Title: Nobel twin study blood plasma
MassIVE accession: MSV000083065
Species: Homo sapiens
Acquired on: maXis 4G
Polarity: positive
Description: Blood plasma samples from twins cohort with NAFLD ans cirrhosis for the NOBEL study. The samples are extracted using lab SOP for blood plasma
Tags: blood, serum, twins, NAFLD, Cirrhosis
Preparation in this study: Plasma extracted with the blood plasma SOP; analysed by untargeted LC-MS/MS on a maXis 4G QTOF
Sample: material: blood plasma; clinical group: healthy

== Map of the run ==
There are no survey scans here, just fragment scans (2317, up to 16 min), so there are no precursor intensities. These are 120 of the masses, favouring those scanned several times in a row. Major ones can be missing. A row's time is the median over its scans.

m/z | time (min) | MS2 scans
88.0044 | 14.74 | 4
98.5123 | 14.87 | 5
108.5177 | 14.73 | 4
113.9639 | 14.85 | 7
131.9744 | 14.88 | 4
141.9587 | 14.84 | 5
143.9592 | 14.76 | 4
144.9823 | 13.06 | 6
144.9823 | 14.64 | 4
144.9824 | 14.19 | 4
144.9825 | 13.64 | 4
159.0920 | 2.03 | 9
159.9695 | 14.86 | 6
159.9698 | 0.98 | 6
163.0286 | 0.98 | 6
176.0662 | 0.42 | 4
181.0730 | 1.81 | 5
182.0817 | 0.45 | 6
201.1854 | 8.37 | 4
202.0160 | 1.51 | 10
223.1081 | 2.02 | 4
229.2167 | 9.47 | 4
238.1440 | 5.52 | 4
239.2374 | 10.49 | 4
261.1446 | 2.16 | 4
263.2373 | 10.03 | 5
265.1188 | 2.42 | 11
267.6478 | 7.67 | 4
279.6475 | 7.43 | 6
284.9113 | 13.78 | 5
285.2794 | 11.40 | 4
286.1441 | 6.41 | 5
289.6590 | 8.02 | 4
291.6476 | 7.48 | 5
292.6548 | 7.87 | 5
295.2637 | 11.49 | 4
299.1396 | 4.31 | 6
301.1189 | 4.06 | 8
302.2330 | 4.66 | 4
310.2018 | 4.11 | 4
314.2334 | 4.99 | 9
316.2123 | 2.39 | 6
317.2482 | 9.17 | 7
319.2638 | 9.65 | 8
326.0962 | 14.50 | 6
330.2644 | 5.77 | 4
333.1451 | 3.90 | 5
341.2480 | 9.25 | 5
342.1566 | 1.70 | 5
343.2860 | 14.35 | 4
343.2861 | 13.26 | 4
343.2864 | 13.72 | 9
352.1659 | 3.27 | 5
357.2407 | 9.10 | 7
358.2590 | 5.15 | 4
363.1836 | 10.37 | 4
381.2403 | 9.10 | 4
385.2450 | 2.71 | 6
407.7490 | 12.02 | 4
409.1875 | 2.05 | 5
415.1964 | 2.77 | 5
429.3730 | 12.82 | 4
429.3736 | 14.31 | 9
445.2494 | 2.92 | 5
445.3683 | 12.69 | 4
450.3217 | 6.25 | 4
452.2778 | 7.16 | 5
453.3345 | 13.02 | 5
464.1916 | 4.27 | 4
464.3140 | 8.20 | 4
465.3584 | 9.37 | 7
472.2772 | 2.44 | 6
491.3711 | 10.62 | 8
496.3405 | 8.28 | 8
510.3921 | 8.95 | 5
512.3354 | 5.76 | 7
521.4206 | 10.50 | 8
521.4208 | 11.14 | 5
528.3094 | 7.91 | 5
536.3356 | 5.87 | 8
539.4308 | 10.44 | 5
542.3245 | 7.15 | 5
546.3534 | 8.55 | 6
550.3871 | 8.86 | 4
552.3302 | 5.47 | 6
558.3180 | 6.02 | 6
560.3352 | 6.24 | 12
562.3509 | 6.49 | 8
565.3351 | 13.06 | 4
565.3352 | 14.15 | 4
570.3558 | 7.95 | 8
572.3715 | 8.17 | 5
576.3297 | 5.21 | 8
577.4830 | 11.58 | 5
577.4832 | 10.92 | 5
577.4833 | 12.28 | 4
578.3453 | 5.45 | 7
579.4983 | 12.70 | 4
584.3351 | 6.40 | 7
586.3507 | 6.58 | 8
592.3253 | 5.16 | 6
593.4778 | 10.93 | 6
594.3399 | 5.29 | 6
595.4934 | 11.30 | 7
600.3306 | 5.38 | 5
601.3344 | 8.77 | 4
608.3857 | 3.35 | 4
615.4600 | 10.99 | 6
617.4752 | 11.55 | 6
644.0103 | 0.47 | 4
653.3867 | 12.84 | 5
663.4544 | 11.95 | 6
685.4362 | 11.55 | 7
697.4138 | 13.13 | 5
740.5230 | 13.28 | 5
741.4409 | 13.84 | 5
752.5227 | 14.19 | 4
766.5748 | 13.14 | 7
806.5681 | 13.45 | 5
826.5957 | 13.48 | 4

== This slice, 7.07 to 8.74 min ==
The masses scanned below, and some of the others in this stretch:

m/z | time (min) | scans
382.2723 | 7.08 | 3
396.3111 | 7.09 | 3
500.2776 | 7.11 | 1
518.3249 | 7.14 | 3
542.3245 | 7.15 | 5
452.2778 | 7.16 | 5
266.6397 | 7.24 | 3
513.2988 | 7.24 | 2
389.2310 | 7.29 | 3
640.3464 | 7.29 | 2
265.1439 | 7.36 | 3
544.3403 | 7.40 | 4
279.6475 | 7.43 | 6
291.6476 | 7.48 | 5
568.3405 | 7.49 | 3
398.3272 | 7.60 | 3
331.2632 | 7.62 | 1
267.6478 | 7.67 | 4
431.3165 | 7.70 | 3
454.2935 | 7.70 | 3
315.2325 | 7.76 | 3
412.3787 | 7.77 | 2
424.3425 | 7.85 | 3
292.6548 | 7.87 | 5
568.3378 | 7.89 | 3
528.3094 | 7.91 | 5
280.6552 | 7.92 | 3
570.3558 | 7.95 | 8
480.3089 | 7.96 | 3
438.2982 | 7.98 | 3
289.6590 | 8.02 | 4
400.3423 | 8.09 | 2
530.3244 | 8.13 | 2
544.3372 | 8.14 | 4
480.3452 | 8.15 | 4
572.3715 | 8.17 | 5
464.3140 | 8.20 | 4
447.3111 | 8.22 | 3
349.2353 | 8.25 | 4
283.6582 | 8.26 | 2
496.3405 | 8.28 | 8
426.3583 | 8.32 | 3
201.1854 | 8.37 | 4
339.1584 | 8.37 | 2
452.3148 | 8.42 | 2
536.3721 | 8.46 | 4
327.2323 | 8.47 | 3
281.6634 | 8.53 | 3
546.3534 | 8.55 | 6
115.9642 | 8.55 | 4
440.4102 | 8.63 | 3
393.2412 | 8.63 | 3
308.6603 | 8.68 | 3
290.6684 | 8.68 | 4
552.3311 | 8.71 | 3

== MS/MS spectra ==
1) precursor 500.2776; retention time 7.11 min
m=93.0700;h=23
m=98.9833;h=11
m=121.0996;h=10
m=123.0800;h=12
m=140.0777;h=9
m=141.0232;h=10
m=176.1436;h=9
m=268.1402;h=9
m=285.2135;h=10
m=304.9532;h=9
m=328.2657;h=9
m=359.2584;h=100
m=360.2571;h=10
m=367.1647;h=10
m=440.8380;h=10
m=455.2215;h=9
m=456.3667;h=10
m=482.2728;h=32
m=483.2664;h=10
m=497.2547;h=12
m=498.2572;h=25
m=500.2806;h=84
LPE 20:5, C25H42NO7P, [M+H]+; lysophosphatidylethanolamine by its class-specific fragments.

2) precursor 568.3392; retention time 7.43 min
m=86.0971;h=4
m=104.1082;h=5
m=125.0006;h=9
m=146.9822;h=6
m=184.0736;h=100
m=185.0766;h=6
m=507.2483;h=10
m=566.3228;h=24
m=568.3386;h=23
Composition C30H51NO7P+; not identified further. Class: Glycerophospholipids.

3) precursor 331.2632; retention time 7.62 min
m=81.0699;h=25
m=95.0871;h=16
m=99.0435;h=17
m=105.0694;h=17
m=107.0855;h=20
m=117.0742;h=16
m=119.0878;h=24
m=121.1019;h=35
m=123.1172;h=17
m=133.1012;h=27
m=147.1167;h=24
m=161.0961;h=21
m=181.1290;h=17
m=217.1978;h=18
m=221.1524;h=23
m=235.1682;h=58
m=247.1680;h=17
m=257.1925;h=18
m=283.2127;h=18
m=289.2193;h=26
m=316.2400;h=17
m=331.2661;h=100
Fragments with one fitting formula: 147.1167 C11H15+, 133.1012 C10H13+, 121.1019 C9H13+, 107.0855 C8H11+, 81.0699 C6H9+.

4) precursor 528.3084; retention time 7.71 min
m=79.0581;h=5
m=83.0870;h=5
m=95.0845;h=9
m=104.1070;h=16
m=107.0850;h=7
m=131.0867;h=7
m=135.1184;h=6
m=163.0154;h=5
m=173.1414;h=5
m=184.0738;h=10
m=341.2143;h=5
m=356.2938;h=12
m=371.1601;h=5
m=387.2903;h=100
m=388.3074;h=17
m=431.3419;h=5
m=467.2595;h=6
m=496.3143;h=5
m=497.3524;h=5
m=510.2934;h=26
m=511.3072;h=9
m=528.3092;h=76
Composition C27H47NO7P+; not identified further. Class: Glycerophospholipids.

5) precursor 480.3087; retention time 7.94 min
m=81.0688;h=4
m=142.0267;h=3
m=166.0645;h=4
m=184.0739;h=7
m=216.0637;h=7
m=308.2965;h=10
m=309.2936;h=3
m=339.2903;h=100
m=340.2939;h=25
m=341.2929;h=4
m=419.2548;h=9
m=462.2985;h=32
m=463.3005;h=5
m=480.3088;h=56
Composition C23H47NO7P+; not identified further. Class: Glycerophospholipids.

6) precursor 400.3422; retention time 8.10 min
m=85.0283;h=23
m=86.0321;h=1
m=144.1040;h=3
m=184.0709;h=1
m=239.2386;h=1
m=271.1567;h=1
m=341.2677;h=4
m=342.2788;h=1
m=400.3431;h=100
Composition C23H46NO4+; not identified further. Class: Fatty Acyls.

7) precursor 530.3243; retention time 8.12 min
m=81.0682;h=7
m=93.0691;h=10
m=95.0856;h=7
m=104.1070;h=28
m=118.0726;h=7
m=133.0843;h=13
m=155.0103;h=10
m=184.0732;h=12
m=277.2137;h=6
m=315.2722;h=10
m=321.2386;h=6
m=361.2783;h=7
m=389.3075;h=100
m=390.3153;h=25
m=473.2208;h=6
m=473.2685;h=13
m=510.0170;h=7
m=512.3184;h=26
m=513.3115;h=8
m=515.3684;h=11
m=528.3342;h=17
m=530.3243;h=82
Composition C27H49NO7P+; not identified further. Class: Glycerophospholipids.

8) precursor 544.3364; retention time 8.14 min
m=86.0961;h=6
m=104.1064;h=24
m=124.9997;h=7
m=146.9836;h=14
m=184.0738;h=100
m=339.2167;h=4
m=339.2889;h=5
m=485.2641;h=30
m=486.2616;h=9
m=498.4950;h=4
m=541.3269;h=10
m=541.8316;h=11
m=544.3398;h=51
Composition C26H52NNaO7P+; not identified further. Class: Glycerophospholipids.

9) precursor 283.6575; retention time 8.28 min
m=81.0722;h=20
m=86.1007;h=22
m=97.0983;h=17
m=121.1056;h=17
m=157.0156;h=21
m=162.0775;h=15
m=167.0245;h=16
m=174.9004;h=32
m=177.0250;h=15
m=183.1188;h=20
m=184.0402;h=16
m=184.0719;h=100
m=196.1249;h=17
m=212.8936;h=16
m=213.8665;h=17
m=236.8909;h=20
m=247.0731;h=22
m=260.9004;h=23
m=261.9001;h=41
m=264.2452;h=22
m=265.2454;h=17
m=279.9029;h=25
No confident match or formula.

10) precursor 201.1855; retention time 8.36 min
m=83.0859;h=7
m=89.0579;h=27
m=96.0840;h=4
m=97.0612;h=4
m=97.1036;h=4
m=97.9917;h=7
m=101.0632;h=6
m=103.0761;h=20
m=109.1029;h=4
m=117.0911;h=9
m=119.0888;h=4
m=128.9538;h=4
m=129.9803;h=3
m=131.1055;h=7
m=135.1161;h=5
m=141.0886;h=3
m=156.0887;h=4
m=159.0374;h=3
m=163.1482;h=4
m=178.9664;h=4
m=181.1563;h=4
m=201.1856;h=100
Fragments: 135.1161 C10H15+, 117.0911 C6H13O2+, 103.0761 C5H11O2+, 83.0859 C6H11+. Tentative composition C12H25O2+.

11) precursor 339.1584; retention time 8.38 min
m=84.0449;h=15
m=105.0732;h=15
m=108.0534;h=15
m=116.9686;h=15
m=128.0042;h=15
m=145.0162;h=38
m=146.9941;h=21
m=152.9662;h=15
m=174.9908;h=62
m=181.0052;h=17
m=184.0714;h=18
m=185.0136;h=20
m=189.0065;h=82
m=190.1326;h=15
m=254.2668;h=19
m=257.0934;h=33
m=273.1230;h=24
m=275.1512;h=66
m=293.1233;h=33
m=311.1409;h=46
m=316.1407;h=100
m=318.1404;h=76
Fragments with one fitting formula: 84.0449 C4H6NO+. Commonly read as 84.0449 (glutamate or glutamine fragment), though other structures fit.

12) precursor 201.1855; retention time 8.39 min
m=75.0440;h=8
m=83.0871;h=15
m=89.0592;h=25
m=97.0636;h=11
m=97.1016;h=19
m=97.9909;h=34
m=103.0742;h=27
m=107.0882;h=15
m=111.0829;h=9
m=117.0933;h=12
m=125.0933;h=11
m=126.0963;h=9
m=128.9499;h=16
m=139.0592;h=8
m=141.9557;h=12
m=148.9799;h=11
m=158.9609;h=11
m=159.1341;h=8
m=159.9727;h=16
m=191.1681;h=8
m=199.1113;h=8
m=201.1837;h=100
Tentative composition C12H25O2+.

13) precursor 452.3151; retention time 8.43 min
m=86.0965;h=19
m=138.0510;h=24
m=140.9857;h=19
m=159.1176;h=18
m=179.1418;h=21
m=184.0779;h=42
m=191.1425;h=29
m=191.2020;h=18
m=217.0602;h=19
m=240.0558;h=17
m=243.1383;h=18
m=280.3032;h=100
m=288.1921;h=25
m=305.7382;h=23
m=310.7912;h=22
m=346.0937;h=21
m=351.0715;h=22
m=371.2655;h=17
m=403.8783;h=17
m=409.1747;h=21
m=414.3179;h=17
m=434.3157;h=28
Tentative composition C22H47NO6P+. This scan alone may not settle the call.

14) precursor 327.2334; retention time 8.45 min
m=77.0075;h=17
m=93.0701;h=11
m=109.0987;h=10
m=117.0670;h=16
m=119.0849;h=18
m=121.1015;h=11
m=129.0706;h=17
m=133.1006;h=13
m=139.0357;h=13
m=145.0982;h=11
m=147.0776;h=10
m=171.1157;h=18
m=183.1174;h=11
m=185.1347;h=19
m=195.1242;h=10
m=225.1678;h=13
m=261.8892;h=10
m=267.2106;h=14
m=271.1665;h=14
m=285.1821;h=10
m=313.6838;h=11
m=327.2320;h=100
Composition C22H31O2+; not identified further. This scan alone may not settle the call.

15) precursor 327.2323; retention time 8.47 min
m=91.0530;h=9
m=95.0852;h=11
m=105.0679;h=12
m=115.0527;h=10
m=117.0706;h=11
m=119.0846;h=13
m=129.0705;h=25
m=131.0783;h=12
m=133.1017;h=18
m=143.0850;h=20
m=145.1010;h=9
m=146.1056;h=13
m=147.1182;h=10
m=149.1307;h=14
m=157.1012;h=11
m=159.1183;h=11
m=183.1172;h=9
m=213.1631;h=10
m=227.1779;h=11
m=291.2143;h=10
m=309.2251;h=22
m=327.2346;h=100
Fragments with one fitting formula: 157.1012 C12H13+, 143.0850 C11H11+, 133.1017 C10H13+, 129.0705 C10H9+, 117.0706 C9H9+.

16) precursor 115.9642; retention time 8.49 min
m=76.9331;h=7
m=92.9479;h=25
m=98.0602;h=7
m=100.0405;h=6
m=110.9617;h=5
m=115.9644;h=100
Likely inorganic or metal-containing ion.

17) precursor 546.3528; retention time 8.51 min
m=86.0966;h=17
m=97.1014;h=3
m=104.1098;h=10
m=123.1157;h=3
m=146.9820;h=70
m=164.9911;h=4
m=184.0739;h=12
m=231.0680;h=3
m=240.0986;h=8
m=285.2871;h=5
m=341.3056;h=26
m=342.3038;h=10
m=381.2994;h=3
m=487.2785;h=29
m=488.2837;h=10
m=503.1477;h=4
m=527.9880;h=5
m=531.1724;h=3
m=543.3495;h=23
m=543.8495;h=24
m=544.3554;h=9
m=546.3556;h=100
Losses from the precursor: C3H9N to 487.2785. Probably LPC 18:0, C26H54NO7P, as [M+Na]+.

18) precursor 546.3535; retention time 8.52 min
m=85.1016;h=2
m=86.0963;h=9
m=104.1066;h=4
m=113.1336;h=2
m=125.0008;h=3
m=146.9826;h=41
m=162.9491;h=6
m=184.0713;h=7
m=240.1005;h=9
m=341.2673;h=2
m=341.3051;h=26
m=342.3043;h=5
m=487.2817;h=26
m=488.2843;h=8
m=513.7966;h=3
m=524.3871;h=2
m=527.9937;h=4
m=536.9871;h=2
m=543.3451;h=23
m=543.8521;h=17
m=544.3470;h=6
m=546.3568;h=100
Assigned ions: 341.3051 C21H41O3+, 146.9826 C2H5NaO4P+. Probably LPC 18:0, C26H54NO7P, as [M+Na]+.

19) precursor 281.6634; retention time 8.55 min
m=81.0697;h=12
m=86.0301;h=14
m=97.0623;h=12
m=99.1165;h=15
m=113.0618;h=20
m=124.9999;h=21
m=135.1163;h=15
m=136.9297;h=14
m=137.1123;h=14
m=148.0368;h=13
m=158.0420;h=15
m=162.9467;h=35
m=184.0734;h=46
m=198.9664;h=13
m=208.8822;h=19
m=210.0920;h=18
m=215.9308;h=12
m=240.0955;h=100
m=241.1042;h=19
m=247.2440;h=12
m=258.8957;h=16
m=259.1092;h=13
Fragments with one fitting formula: 81.0697 C6H9+.

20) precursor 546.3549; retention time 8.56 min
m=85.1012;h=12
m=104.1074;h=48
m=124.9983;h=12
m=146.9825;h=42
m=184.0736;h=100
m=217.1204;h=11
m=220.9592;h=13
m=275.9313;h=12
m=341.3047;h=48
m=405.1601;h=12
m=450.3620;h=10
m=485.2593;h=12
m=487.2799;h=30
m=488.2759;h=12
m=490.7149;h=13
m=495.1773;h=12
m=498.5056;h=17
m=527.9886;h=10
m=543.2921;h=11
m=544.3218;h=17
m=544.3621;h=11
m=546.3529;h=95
Losses from the precursor: C3H9N to 487.2799. Assigned product ions: 488.2759 C22H44NNaO7P+, 487.2799 C23H45NaO7P+, 341.3047 C21H41O3+, 146.9825 C2H5NaO4P+, 104.1074 C5H14NO+, 85.1012 C6H13+. Tentative composition C26H54NNaO7P+. Class: Glycerophospholipids.

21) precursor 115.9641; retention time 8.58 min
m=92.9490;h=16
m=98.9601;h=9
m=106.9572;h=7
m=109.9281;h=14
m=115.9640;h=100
Likely inorganic or metal-containing ion.

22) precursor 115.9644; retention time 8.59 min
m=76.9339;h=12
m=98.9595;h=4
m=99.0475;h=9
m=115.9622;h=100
Likely inorganic or metal-containing ion. This scan alone may not settle the call.

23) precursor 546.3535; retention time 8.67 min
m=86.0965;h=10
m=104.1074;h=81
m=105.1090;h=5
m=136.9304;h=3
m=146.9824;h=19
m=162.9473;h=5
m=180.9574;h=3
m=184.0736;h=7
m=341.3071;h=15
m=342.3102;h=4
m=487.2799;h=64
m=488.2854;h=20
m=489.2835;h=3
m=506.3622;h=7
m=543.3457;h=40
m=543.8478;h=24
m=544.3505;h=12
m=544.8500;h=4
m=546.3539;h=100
Losses from the precursor: C3H9N to 487.2799. Assigned ions: 487.2799 C23H45NaO7P+, 146.9824 C2H5NaO4P+, 104.1074 C5H14NO+, 86.0965 C5H12N+. Tentatively the lipid LPC 18:0 (C26H54NO7P, [M+Na]+).

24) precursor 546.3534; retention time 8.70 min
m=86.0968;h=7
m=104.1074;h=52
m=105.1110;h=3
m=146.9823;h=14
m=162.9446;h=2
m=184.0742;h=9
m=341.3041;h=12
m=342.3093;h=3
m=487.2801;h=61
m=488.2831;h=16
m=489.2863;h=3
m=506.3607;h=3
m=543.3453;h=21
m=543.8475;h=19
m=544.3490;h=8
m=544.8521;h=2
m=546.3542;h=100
Losses from the precursor: C3H9N to 487.2801. Tentatively the lipid LPC 18:0 (C26H54NO7P, [M+Na]+).

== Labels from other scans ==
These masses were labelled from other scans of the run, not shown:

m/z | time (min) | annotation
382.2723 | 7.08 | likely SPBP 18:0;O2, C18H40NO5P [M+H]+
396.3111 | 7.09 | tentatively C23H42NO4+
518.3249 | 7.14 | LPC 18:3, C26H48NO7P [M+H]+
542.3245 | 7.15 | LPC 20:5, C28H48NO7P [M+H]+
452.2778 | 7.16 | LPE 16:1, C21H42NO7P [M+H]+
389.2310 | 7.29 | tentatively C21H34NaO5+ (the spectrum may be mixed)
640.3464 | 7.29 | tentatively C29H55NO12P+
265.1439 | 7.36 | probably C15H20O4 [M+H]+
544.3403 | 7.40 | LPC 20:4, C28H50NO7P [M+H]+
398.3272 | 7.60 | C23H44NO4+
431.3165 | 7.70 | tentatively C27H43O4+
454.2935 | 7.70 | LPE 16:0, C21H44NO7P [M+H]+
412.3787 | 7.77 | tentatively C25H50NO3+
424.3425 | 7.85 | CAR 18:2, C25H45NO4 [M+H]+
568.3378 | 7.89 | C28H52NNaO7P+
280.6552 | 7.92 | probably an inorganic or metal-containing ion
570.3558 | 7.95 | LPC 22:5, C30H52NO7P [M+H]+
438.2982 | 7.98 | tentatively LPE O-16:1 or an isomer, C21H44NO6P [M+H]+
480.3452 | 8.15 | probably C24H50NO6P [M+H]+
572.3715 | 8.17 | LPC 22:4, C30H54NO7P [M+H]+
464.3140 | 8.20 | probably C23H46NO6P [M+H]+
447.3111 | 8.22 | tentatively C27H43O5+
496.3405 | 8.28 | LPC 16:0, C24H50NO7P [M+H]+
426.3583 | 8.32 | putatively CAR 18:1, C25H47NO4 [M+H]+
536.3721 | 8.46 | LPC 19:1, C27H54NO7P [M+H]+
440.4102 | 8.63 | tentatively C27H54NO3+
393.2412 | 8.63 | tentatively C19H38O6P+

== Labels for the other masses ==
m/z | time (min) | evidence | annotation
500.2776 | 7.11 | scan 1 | LPE 20:5, C25H42NO7P [M+H]+
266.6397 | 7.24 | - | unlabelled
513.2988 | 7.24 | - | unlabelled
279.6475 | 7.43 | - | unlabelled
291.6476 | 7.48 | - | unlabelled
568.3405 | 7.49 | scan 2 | C30H51NO7P+
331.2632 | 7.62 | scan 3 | unlabelled
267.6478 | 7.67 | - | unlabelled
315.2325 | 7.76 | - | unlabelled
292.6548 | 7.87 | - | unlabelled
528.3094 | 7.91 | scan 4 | C27H47NO7P+
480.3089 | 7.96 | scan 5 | C23H47NO7P+
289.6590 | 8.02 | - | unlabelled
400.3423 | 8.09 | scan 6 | C23H46NO4+
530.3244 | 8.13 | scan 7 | C27H49NO7P+
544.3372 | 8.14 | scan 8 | C26H52NNaO7P+
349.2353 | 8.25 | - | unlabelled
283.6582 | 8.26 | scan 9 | unlabelled
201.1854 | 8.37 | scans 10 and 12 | tentatively C12H25O2+
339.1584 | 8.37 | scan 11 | unlabelled
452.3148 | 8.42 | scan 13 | tentatively C22H47NO6P+
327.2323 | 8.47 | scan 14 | probably C22H31O2+
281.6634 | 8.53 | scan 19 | unlabelled
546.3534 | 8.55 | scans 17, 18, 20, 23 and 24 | likely LPC 18:0, C26H54NO7P [M+Na]+
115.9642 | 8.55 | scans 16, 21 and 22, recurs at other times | probably an inorganic or metal-containing ion (perhaps background, or a peak's tail)
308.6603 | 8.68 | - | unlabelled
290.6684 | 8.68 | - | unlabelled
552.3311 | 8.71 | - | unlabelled